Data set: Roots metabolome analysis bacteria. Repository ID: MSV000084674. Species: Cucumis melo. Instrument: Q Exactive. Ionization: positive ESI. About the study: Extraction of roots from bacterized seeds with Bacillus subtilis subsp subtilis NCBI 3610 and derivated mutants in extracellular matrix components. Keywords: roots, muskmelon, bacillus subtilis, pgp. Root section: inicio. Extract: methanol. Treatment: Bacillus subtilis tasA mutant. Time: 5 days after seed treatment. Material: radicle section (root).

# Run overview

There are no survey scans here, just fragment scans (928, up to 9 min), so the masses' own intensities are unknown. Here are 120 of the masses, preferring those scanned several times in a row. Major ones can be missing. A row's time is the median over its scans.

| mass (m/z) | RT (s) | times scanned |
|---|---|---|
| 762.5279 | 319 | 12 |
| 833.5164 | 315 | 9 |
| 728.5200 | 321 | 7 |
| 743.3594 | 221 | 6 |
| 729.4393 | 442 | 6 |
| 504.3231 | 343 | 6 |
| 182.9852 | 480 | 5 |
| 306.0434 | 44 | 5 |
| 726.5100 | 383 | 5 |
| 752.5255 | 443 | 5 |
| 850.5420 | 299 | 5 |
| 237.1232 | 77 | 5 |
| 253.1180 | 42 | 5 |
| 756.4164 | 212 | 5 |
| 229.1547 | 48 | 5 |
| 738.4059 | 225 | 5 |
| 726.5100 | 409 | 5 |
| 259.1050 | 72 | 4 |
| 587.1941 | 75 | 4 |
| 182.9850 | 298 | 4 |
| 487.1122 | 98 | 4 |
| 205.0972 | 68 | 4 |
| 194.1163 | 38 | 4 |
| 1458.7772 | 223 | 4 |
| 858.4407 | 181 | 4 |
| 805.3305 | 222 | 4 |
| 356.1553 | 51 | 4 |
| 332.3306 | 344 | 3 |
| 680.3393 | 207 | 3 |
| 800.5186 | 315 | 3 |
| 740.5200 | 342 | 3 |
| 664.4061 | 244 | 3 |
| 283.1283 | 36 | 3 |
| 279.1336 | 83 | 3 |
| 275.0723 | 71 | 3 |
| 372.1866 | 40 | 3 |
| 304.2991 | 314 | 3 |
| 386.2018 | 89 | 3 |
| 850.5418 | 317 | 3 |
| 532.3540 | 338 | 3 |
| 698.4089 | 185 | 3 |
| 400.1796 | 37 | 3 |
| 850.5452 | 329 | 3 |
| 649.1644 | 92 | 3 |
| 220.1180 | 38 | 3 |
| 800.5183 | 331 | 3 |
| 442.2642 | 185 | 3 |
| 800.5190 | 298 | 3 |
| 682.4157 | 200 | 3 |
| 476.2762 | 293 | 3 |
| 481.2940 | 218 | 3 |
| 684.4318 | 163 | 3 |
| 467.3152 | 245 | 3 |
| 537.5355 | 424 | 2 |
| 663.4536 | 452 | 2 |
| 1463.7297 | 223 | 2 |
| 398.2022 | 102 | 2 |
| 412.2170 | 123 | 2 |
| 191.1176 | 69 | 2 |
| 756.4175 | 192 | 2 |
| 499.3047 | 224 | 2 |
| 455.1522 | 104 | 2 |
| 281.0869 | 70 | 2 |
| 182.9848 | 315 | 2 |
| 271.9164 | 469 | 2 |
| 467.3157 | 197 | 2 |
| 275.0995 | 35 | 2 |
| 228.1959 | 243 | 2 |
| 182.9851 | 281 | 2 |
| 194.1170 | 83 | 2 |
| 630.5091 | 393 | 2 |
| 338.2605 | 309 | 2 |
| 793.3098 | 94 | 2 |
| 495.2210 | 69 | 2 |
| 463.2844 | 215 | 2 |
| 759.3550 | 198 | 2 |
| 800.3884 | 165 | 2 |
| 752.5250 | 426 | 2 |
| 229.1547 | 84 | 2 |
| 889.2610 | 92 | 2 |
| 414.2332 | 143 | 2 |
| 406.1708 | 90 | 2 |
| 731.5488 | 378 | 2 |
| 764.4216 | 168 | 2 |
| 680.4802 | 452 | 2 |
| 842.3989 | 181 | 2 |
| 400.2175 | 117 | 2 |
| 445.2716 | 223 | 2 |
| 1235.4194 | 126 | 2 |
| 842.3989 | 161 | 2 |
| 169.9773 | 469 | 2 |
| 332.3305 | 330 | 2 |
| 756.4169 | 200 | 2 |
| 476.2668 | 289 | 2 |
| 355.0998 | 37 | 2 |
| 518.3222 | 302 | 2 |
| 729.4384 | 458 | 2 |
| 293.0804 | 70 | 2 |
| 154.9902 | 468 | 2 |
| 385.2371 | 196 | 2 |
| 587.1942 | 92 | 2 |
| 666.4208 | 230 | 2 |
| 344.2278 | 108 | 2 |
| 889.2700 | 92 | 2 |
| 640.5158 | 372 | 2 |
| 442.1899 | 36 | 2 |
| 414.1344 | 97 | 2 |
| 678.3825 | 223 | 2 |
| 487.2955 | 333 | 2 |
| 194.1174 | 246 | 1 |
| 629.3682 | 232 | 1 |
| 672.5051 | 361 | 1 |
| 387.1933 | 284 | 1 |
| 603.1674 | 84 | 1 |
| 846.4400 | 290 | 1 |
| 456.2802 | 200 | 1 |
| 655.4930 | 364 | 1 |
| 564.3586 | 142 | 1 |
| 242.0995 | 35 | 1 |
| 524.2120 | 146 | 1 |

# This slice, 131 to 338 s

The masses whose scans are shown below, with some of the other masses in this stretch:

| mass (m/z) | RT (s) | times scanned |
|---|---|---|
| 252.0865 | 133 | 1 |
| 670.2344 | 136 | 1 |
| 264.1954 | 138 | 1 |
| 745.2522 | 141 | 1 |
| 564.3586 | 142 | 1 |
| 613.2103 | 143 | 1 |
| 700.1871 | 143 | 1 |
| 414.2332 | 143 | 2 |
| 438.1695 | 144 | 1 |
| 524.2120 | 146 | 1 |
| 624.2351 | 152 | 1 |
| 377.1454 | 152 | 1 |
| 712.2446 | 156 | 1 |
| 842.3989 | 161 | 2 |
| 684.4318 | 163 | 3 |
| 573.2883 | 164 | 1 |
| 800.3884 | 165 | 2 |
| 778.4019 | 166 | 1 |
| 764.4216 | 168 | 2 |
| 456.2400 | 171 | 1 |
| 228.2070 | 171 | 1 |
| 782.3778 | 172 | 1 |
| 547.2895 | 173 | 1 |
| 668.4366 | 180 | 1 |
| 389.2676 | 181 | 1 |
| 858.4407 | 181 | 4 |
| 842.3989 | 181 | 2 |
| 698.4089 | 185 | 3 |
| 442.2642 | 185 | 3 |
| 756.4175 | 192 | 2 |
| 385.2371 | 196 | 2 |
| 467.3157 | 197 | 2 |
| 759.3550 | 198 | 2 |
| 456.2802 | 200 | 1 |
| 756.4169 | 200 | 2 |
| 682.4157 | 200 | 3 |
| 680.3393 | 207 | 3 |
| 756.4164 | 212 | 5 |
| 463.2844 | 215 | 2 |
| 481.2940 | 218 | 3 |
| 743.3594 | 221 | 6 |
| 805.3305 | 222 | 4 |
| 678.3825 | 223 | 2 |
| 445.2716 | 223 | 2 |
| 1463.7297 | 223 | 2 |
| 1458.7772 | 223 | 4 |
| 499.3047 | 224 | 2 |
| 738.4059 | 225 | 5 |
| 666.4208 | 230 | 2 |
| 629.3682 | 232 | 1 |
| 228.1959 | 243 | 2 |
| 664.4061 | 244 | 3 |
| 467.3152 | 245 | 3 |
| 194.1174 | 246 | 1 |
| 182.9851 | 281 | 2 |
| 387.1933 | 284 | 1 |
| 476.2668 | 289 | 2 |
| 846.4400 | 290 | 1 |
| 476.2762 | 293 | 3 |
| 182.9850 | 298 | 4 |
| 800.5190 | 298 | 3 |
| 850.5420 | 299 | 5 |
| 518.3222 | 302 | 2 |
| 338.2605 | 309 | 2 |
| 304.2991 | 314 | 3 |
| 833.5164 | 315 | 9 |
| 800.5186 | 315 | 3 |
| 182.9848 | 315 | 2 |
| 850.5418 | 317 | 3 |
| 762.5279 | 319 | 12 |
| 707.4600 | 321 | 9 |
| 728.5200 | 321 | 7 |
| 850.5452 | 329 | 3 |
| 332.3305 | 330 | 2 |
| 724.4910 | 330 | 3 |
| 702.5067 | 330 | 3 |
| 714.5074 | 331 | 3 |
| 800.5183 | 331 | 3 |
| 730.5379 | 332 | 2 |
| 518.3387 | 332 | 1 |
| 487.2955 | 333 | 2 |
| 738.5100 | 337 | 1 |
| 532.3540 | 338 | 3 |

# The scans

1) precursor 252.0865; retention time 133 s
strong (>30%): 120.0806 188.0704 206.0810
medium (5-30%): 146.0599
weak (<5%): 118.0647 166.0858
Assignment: [M+H]+ of C12H13NO5, probably n-carboxyacetyl-d-phenylalanine, O=C(O)CC(=O)NC(Cc1ccccc1)C(=O)O. (p = 0.75). Class: Carboxylic acids and derivatives.
Ranked candidates for C12H13NO5 [M+H]+:
n-carboxyacetyl-d-phenylalanine, O=C(O)CC(=O)NC(Cc1ccccc1)C(=O)O, p=0.75
other, p=0.25
Assigned peaks:
m/z 118.0647 C8H8N+
m/z 120.0806 C8H10N+ phenylalanine immonium
m/z 146.0599 C9H8NO+
m/z 188.0704 C11H10NO2+ loss of CH2O2 + H2O
m/z 206.0810 C11H12NO3+ loss of CH2O2

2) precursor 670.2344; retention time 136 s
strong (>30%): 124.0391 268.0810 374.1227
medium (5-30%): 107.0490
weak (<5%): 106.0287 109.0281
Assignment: Best ion formula, uncertain: C30H40NO16+. (p = 0.50).
Assigned peaks:
m/z 107.0490 C7H7O+
m/z 124.0391 C6H6NO2+
m/z 268.0810 C12H14NO6+
m/z 374.1227 C19H20NO7+

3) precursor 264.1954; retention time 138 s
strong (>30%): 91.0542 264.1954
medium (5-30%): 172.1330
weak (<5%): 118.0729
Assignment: Ion C16H26NO2+, likely [M]+ of C16H26NO2; structure open. (p = 0.84).
Ranked candidates for C16H26NO2 [M]+:
C[N+](C)(CCCCCCC(=O)O)Cc1ccccc1 (in silico), p=0.15
other, p=0.85
Assigned peaks:
m/z 91.0542 C7H7+
m/z 172.1330 C9H18NO2+ loss of C7H8
m/z 264.1954 C16H26NO2+ (precursor)

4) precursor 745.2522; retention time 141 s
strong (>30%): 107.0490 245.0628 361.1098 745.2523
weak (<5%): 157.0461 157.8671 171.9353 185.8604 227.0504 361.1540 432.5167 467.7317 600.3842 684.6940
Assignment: Low-mass fragments fit 107.0490 C7H7O+. No formula scored well. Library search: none.

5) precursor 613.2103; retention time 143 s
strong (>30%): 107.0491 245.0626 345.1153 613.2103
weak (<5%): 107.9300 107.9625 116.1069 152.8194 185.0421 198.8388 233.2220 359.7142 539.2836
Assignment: Best ion formula, uncertain: C26H38NaO15+. (p = 0.56).
Assigned peaks:
m/z 107.0491 C7H7O+
m/z 245.0626 C8H14NaO7+
m/z 345.1153 C13H22NaO9+
m/z 613.2103 C26H38NaO15+ (precursor)

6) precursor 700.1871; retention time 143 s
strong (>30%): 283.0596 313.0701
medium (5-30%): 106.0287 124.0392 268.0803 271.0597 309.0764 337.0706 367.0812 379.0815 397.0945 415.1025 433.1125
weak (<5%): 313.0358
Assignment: Ion C33H34NO16+, likely [M+H]+ of C33H33NO16; structure open. (p = 0.83).
Assigned peaks:
m/z 106.0287 C6H4NO+
m/z 124.0392 C6H6NO2+
m/z 268.0803 C12H14NO6+
m/z 271.0597 C15H11O5+
m/z 283.0596 C16H11O5+
m/z 309.0764 C18H13O5+
m/z 313.0701 C17H13O6+
m/z 337.0706 C19H13O6+
m/z 367.0812 C20H15O7+
m/z 379.0815 C21H15O7+
m/z 415.1025 C21H19O9+
m/z 433.1125 C21H21O10+

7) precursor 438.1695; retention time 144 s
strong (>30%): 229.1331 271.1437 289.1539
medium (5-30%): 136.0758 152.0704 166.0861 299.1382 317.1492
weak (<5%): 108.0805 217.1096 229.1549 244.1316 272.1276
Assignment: Tentative formulas, best first: C20H28N3O6S+, score 0.66. The first would be C20H27N3O6S as [M+H]+. Assuming C20H28N3O6S+: assigned ions: 317.1492 C17H21N2O4+, 299.1382 C17H19N2O3+, 289.1539 C16H21N2O3+, 271.1437 C16H19N2O2+, 229.1331 C14H17N2O+, 166.0861 C9H12NO2+, 152.0704 C8H10NO2+, 136.0758 C8H10NO+. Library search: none.

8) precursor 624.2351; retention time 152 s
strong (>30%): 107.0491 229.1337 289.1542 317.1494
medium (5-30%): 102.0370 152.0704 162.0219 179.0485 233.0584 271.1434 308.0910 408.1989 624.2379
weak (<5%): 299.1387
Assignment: Low-mass fragments fit 152.0704 C8H10NO2+, 107.0491 C7H7O+. No formula scored well. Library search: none.

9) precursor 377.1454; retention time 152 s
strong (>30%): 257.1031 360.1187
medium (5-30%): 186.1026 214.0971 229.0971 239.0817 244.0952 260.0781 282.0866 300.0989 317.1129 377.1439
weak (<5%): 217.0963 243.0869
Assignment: [M+H]+ of C17H20N4O6, probably Riboflavin, Cc1cc2nc3c(=O)[nH]c(=O)nc-3n(CC(O)C(O)C(O)CO)c2cc1C. (p = 0.83). Class: Pteridines and derivatives.
Ranked candidates for C17H20N4O6 [M+H]+:
Riboflavin, Cc1cc2nc3c(=O)[nH]c(=O)nc-3n(CC(O)C(O)C(O)CO)c2cc1C, p=0.83
other, p=0.17
Assigned peaks:
m/z 186.1026 C11H12N3+
m/z 214.0971 C12H12N3O+
m/z 229.0971 C13H13N2O2+
m/z 239.0817 C14H11N2O2+
m/z 244.0952 C12H12N4O2+•
m/z 257.1031 C13H13N4O2+
m/z 260.0781 C13H12N2O4+•
m/z 282.0866 C15H12N3O3+
m/z 317.1129 C16H17N2O5+ loss of CH4N2O
m/z 360.1187 C17H18N3O6+ loss of NH3
m/z 377.1439 C17H21N4O6+ (precursor)

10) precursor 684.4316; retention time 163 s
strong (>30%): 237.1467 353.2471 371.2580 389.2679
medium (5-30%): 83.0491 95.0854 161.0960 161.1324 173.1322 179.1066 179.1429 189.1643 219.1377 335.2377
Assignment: Ion C36H62NO11+, likely [M+NH4]+ of C36H58O11; structure open. (p = 0.88).
Assigned peaks:
m/z 83.0491 C5H7O+
m/z 95.0854 C7H11+
m/z 161.0960 C11H13O+
m/z 161.1324 C12H17+
m/z 173.1322 C13H17+
m/z 179.1066 C11H15O2+
m/z 179.1429 C12H19O+
m/z 189.1643 C14H21+
m/z 219.1377 C14H19O2+
m/z 335.2377 C24H31O+
m/z 353.2471 C24H33O2+
m/z 371.2580 C24H35O3+
m/z 389.2679 C24H37O4+

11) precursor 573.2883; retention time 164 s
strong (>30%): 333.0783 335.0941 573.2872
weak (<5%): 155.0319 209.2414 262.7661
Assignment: Best ion formula, uncertain: C26H46NaO12+. (p = 0.77).
Assigned peaks:
m/z 333.0783 C11H18NaO10+
m/z 335.0941 C11H20NaO10+
m/z 573.2872 C26H46NaO12+ (precursor)

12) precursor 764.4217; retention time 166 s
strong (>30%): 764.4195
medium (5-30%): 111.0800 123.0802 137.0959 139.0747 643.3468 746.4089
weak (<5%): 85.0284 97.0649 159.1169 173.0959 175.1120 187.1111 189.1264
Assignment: Neutral losses: H2O to 746.4089. Low-mass fragments fit 159.1169 C12H15+, 137.0959 C9H13O+, 123.0802 C8H11O+, 97.0649 C6H9O+, 85.0284 C4H5O2+. No formula scored well. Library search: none.

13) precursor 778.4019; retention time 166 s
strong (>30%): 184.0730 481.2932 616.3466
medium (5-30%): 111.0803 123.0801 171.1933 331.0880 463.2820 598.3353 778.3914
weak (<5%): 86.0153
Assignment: Low-mass fragments fit 123.0801 C8H11O+, 111.0803 C7H11O+. No formula scored well. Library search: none.

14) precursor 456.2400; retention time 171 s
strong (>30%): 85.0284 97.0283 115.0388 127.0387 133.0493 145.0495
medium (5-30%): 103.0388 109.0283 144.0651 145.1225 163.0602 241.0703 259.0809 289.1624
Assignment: Low-mass fragments fit 163.0602 C6H11O5+, 145.1225 C8H17O2+, 145.0495 C6H9O4+, 144.0651 C6H10NO3+, 127.0387 C6H7O3+, 115.0388 C5H7O3+, 109.0283 C6H5O2+, 103.0388 C4H7O3+, 97.0283 C5H5O2+, 85.0284 C4H5O2+. Tentative formulas, best first: C23H38NO6S+, score 0.45. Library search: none.

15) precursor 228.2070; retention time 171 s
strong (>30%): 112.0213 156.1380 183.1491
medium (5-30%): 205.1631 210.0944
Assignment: Best ion formula, uncertain: C12H26N3O+. This scan alone may not settle the call. (p = 0.84).
Assigned peaks:
m/z 156.1380 C9H18NO+ loss of C3H8N2
m/z 183.1491 C10H19N2O+ loss of C2H7N

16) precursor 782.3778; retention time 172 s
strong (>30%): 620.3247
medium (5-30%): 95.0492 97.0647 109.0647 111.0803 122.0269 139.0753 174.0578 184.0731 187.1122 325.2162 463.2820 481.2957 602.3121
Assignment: Ion C39H60NO13S+, likely [M+H]+ of C39H59NO13S; structure open. (p = 0.81). Class: Steroids and steroid derivatives.
Assigned peaks:
m/z 95.0492 C6H7O+
m/z 97.0647 C6H9O+
m/z 109.0647 C7H9O+
m/z 111.0803 C7H11O+
m/z 122.0269 C3H8NO2S+
m/z 139.0753 C8H11O2+
m/z 174.0578 C7H12NO2S+
m/z 187.1122 C13H15O+
m/z 325.2162 C22H29O2+
m/z 463.2820 C30H39O4+
m/z 481.2957 C30H41O5+
m/z 620.3247 C33H50NO8S+

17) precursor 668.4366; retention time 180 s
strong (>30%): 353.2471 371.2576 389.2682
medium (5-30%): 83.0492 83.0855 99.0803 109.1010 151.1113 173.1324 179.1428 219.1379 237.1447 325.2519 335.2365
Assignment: Ion C36H62NO10+, likely [M+NH4]+ of C36H58O10; structure open. (p = 0.90). Class: Steroids and steroid derivatives.
Assigned peaks:
m/z 83.0492 C5H7O+
m/z 83.0855 C6H11+
m/z 99.0803 C6H11O+
m/z 109.1010 C8H13+
m/z 151.1113 C10H15O+
m/z 173.1324 C13H17+
m/z 179.1428 C12H19O+
m/z 219.1379 C14H19O2+
m/z 325.2519 C23H33O+
m/z 335.2365 C24H31O+
m/z 353.2471 C24H33O2+
m/z 371.2576 C24H35O3+
m/z 389.2682 C24H37O4+

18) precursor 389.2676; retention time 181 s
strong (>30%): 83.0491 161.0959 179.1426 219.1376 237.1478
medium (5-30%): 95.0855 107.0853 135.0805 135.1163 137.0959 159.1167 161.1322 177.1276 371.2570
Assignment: Ion formula C24H37O4+; adduct and structure open. (p = 0.99).
Assigned peaks:
m/z 83.0491 C5H7O+
m/z 95.0855 C7H11+
m/z 107.0853 C8H11+
m/z 135.0805 C9H11O+
m/z 135.1163 C10H15+
m/z 137.0959 C9H13O+
m/z 159.1167 C12H15+
m/z 161.0959 C11H13O+
m/z 161.1322 C12H17+
m/z 177.1276 C12H17O+
m/z 179.1426 C12H19O+
m/z 219.1376 C14H19O2+
m/z 237.1478 C14H21O3+
m/z 371.2570 C24H35O3+ loss of H2O

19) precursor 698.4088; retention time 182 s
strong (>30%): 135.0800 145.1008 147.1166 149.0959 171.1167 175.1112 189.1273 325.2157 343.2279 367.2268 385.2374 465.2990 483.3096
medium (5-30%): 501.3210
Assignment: Ion C36H60NO12+, likely [M+NH4]+ of C36H56O12; structure open. (p = 0.98). Class: Steroids and steroid derivatives.
Ranked candidates for C36H56O12 [M+NH4]+:
CC(=CC1CC(C)(O)C2C(CC3(C)C4C(O)C=C5C(CC(OC6OC(CO)C(O)C(O)C6O)C(O)C5(C)C)C4(C)C(=O)CC23C)O1)CO, p=0.07
CC(C)(O)C=CC(O)C(C)(O)C1C(O)CC2(C)C3CC=C4C(CC(OC5OC(CO)C(O)C(O)C5O)C(=O)C4(C)C)C3(C)C(=O)CC12C (in silico), p=0.06
other, p=0.87
Assigned peaks:
m/z 135.0800 C9H11O+
m/z 145.1008 C11H13+
m/z 147.1166 C11H15+
m/z 149.0959 C10H13O+
m/z 171.1167 C13H15+
m/z 175.1112 C12H15O+
m/z 189.1273 C13H17O+
m/z 325.2157 C22H29O2+
m/z 343.2279 C22H31O3+
m/z 367.2268 C24H31O3+
m/z 385.2374 C24H33O4+
m/z 501.3210 C30H45O6+

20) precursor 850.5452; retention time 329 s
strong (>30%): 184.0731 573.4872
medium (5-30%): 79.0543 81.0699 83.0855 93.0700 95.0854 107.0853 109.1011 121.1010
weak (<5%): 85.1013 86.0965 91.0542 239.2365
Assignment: Ion formula C43H81NO13P+; adduct and structure open. (p = 0.99). Class: Glycerophospholipids.
Assigned peaks:
m/z 79.0543 C6H7+
m/z 81.0699 C6H9+
m/z 83.0855 C6H11+
m/z 85.1013 C6H13+
m/z 91.0542 C7H7+
m/z 93.0700 C7H9+
m/z 95.0854 C7H11+
m/z 107.0853 C8H11+
m/z 109.1011 C8H13+
m/z 121.1010 C9H13+
m/z 184.0731 C5H15NO4P+
m/z 239.2365 C16H31O+
m/z 573.4872 C37H65O4+

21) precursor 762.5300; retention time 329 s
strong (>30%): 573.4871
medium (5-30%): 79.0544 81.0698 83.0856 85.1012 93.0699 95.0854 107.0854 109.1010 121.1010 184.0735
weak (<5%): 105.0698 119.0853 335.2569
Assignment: PG 34:3, C40H73O10P, [M+NH4]+; phosphatidylglycerol (or its isomer BMP) by its class-specific fragments.
Assigned peaks:
m/z 79.0544 C6H7+
m/z 81.0698 C6H9+
m/z 83.0856 C6H11+
m/z 85.1012 C6H13+
m/z 93.0699 C7H9+
m/z 95.0854 C7H11+
m/z 107.0854 C8H11+
m/z 109.1010 C8H13+
m/z 121.1010 C9H13+
m/z 573.4871 C37H65O4+

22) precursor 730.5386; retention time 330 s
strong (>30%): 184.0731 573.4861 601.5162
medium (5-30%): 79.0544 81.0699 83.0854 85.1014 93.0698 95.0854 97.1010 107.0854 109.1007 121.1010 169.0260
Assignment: Lipid: PC 32:2 (C40H76NO8P, [M+H]+). Only the total of carbons and double bonds is known.
Assigned peaks:
m/z 79.0544 C6H7+
m/z 81.0699 C6H9+
m/z 83.0854 C6H11+
m/z 85.1014 C6H13+
m/z 93.0698 C7H9+
m/z 95.0854 C7H11+
m/z 97.1010 C7H13+
m/z 107.0854 C8H11+
m/z 109.1007 C8H13+
m/z 121.1010 C9H13+
m/z 169.0260 C4H10O5P+
m/z 184.0731 C5H15NO4P+
m/z 573.4861 C37H65O4+
m/z 601.5162 C39H69O4+

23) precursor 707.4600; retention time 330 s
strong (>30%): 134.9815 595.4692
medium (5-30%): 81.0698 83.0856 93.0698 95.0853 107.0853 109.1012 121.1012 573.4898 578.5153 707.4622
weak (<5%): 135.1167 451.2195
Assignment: Ion C38H69NaO8P+, likely [M+Na]+ of C38H69O8P; structure open. (p = 0.94). Class: Glycerophospholipids.
Assigned peaks:
m/z 81.0698 C6H9+
m/z 83.0856 C6H11+
m/z 93.0698 C7H9+
m/z 95.0853 C7H11+
m/z 107.0853 C8H11+
m/z 109.1012 C8H13+
m/z 121.1012 C9H13+
m/z 134.9815 CH5NaO4P+
m/z 707.4622 C38H69NaO8P+ (precursor)

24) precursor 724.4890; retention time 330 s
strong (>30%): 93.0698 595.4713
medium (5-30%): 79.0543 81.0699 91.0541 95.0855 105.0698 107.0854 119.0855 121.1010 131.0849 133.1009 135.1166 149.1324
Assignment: Ion formula C38H72NNaO8P+; adduct and structure open. This ion alone may not settle the call. (p = 0.96).
Assigned peaks:
m/z 79.0543 C6H7+
m/z 81.0699 C6H9+
m/z 91.0541 C7H7+
m/z 93.0698 C7H9+
m/z 95.0855 C7H11+
m/z 105.0698 C8H9+
m/z 107.0854 C8H11+
m/z 119.0855 C9H11+
m/z 121.1010 C9H13+
m/z 131.0849 C10H11+
m/z 133.1009 C10H13+
m/z 135.1166 C10H15+
m/z 149.1324 C11H17+

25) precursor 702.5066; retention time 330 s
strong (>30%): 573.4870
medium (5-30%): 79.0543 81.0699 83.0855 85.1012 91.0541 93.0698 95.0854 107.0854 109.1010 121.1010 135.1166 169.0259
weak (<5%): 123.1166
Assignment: Ion formula C38H73NO8P+; adduct and structure open. (p = 0.99). Class: Glycerophospholipids.
Assigned peaks:
m/z 79.0543 C6H7+
m/z 81.0699 C6H9+
m/z 83.0855 C6H11+
m/z 85.1012 C6H13+
m/z 91.0541 C7H7+
m/z 93.0698 C7H9+
m/z 95.0854 C7H11+
m/z 107.0854 C8H11+
m/z 109.1010 C8H13+
m/z 121.1010 C9H13+
m/z 123.1166 C9H15+
m/z 135.1166 C10H15+
m/z 169.0259 C4H10O5P+
m/z 573.4870 C37H65O4+

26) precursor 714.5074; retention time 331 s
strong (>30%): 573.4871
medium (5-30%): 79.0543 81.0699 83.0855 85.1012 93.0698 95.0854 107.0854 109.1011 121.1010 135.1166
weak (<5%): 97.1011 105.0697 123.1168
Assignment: [M+H]+ of PE 34:3, C39H72NO8P (rule-based lipid annotation).
Assigned peaks:
m/z 79.0543 C6H7+
m/z 81.0699 C6H9+
m/z 83.0855 C6H11+
m/z 85.1012 C6H13+
m/z 93.0698 C7H9+
m/z 95.0854 C7H11+
m/z 97.1011 C7H13+
m/z 105.0697 C8H9+
m/z 107.0854 C8H11+
m/z 109.1011 C8H13+
m/z 121.1010 C9H13+
m/z 123.1168 C9H15+
m/z 135.1166 C10H15+
m/z 573.4871 C37H65O4+

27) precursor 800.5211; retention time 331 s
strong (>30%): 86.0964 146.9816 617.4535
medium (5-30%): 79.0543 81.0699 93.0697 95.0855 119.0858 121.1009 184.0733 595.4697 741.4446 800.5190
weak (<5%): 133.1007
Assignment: Ion C44H76NNaO8P+, likely [M+Na]+ of C44H76NO8P; structure open. (p = 0.95). Class: Glycerophospholipids.
Assigned peaks:
m/z 79.0543 C6H7+
m/z 81.0699 C6H9+
m/z 86.0964 C5H12N+
m/z 93.0697 C7H9+
m/z 95.0855 C7H11+
m/z 119.0858 C9H11+
m/z 121.1009 C9H13+
m/z 146.9816 C2H5NaO4P+
m/z 741.4446 C41H67NaO8P+ loss of C3H9N
m/z 800.5190 C44H76NNaO8P+ (precursor)

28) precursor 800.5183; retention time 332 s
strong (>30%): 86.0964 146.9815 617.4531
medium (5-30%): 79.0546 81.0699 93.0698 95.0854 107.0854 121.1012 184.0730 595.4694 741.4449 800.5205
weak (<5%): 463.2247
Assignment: Ion C44H76NNaO8P+, likely [M+Na]+ of C44H76NO8P; structure open. (p = 0.95). Class: Glycerophospholipids.
Assigned peaks:
m/z 79.0546 C6H7+
m/z 81.0699 C6H9+
m/z 86.0964 C5H12N+
m/z 93.0698 C7H9+
m/z 95.0854 C7H11+
m/z 107.0854 C8H11+
m/z 121.1012 C9H13+
m/z 146.9815 C2H5NaO4P+
m/z 741.4449 C41H67NaO8P+ loss of C3H9N
m/z 800.5205 C44H76NNaO8P+ (precursor)

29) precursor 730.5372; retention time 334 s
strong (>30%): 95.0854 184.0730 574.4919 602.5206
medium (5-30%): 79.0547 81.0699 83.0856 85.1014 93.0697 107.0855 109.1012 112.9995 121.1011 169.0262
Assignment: [M+H]+ of PC 32:2, C40H76NO8P (rule-based lipid annotation).
Assigned peaks:
m/z 79.0547 C6H7+
m/z 81.0699 C6H9+
m/z 83.0856 C6H11+
m/z 85.1014 C6H13+
m/z 93.0697 C7H9+
m/z 95.0854 C7H11+
m/z 107.0855 C8H11+
m/z 109.1012 C8H13+
m/z 112.9995 CH6O4P+
m/z 121.1011 C9H13+
m/z 169.0262 C4H10O5P+
m/z 184.0730 C5H15NO4P+

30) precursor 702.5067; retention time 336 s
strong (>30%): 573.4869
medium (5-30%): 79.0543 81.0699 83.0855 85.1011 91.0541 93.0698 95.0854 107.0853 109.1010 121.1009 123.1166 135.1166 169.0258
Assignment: Ion formula C38H73NO8P+; adduct and structure open. (p = 0.99). Class: Glycerophospholipids.
Assigned peaks:
m/z 79.0543 C6H7+
m/z 81.0699 C6H9+
m/z 83.0855 C6H11+
m/z 85.1011 C6H13+
m/z 91.0541 C7H7+
m/z 93.0698 C7H9+
m/z 95.0854 C7H11+
m/z 107.0853 C8H11+
m/z 109.1010 C8H13+
m/z 121.1009 C9H13+
m/z 123.1166 C9H15+
m/z 135.1166 C10H15+
m/z 169.0258 C4H10O5P+
m/z 573.4869 C37H65O4+

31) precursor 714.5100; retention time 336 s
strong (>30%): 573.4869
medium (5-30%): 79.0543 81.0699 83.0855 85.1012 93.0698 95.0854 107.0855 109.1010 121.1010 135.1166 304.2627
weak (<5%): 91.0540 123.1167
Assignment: Fragments are those of a phosphatidylethanolamine. Mass fits PE 34:3, C39H72NO8P, as [M+H]+.
Assigned peaks:
m/z 79.0543 C6H7+
m/z 81.0699 C6H9+
m/z 83.0855 C6H11+
m/z 85.1012 C6H13+
m/z 93.0698 C7H9+
m/z 95.0854 C7H11+
m/z 107.0855 C8H11+
m/z 109.1010 C8H13+
m/z 121.1010 C9H13+
m/z 123.1167 C9H15+
m/z 135.1166 C10H15+
m/z 304.2627 C20H34NO+
m/z 573.4869 C37H65O4+

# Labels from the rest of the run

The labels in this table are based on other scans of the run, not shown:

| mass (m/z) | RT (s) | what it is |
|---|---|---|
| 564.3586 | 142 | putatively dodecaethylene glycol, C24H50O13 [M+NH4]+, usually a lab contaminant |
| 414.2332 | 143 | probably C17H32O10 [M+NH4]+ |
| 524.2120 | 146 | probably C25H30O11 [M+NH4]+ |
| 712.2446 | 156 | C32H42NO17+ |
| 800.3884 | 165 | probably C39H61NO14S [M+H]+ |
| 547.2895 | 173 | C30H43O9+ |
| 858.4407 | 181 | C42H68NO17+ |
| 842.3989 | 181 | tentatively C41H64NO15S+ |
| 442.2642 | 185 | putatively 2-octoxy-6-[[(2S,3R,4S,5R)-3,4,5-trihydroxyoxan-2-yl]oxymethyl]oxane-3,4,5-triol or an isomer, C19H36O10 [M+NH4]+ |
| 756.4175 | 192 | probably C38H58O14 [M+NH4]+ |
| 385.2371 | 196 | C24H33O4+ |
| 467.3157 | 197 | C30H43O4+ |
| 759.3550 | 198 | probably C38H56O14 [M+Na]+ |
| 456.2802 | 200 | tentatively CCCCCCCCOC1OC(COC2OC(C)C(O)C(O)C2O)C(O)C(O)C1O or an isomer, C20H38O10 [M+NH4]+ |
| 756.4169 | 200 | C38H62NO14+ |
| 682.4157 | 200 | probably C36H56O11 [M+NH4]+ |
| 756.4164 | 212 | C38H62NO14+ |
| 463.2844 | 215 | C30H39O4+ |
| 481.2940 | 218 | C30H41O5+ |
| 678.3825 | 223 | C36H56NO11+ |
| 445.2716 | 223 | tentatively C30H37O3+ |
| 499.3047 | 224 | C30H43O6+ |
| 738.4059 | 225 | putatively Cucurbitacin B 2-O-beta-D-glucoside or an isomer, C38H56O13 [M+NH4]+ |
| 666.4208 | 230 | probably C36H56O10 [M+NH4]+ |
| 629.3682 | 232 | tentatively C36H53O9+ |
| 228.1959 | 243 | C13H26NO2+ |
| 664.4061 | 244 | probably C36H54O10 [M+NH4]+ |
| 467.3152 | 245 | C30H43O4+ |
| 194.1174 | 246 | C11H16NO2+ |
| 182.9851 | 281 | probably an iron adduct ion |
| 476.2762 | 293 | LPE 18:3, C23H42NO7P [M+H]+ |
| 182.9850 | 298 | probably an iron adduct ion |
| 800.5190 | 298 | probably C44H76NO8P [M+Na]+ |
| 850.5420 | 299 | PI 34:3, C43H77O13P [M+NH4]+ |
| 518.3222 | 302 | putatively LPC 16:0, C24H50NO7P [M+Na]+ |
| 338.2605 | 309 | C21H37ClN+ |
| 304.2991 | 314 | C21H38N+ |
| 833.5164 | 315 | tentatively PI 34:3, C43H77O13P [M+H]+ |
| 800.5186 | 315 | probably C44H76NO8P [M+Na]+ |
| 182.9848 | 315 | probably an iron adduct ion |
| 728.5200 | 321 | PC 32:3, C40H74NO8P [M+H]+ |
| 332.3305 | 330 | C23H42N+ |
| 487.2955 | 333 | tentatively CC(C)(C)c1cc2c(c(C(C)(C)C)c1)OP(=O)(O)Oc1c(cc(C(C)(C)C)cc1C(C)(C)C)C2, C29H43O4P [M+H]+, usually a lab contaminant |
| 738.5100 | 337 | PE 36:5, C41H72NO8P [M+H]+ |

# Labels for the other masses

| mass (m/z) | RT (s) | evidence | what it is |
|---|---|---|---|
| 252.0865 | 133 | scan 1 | likely n-carboxyacetyl-d-phenylalanine, C12H13NO5 [M+H]+ |
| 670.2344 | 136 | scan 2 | tentatively C30H40NO16+ |
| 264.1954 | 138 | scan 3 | probably C16H26NO2 [M]+ |
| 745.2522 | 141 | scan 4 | unassigned |
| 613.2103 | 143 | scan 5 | tentatively C26H38NaO15+ |
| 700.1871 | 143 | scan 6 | probably C33H33NO16 [M+H]+ |
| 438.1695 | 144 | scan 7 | unassigned |
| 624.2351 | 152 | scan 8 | unassigned |
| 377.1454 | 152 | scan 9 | likely Riboflavin, C17H20N4O6 [M+H]+ |
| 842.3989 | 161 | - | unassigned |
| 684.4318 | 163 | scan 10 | probably C36H58O11 [M+NH4]+ |
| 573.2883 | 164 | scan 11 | tentatively C26H46NaO12+ |
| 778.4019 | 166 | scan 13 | unassigned |
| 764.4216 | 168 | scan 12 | unassigned |
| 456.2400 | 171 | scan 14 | unassigned |
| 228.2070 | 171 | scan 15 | tentatively C12H26N3O+ |
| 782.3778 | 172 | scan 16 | probably C39H59NO13S [M+H]+ |
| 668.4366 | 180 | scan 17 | probably C36H58O10 [M+NH4]+ |
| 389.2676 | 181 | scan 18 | C24H37O4+ |
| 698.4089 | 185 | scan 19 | probably C36H56O12 [M+NH4]+ |
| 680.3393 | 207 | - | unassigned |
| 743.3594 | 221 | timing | probably [M+Na]+ of the molecule that gives 738.4059 (putatively Cucurbitacin B 2-O-beta-D-glucoside or an isomer) |
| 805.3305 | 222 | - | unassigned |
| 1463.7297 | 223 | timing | probably [2M+Na]+ of the molecule that gives 738.4059 (putatively Cucurbitacin B 2-O-beta-D-glucoside or an isomer) |
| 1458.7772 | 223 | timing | probably [2M+NH4]+ of the molecule that gives 738.4059 (putatively Cucurbitacin B 2-O-beta-D-glucoside or an isomer) |
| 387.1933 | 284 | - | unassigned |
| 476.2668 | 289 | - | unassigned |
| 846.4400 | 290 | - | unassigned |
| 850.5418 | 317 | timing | probably [M+NH4]+ of the molecule that gives 833.5164 (tentatively PI 34:3) |
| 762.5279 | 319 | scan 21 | PG 34:3 or its isomer BMP, C40H73O10P [M+NH4]+ |
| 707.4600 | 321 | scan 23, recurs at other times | probably C38H69O8P [M+Na]+ (perhaps background, or a peak's tail) |
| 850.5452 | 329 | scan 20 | C43H81NO13P+ |
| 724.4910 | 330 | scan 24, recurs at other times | probably C38H72NNaO8P+ (perhaps background, or a peak's tail) |
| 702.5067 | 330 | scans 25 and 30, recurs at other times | C38H73NO8P+ (perhaps background, or a peak's tail) |
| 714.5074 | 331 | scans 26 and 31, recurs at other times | PE 34:3, C39H72NO8P [M+H]+ (perhaps background, or a peak's tail) |
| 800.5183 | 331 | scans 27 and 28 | probably C44H76NO8P [M+Na]+ |
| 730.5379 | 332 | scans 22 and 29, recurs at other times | PC 32:2, C40H76NO8P [M+H]+ (perhaps background, or a peak's tail) |
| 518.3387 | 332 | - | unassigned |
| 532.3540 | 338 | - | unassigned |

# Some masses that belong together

- At 225 s, 4 masses probably come from one molecule, putatively Cucurbitacin B 2-O-beta-D-glucoside or an isomer (C38H56O13): 738.4059 [M+NH4]+, 743.3594 [M+Na]+, 1463.7297 [2M+Na]+ and 1458.7772 [2M+NH4]+.
- At 315 s, 2 masses probably come from one molecule, tentatively PI 34:3 (C43H77O13P): 833.5164 [M+H]+ and 850.5418 [M+NH4]+.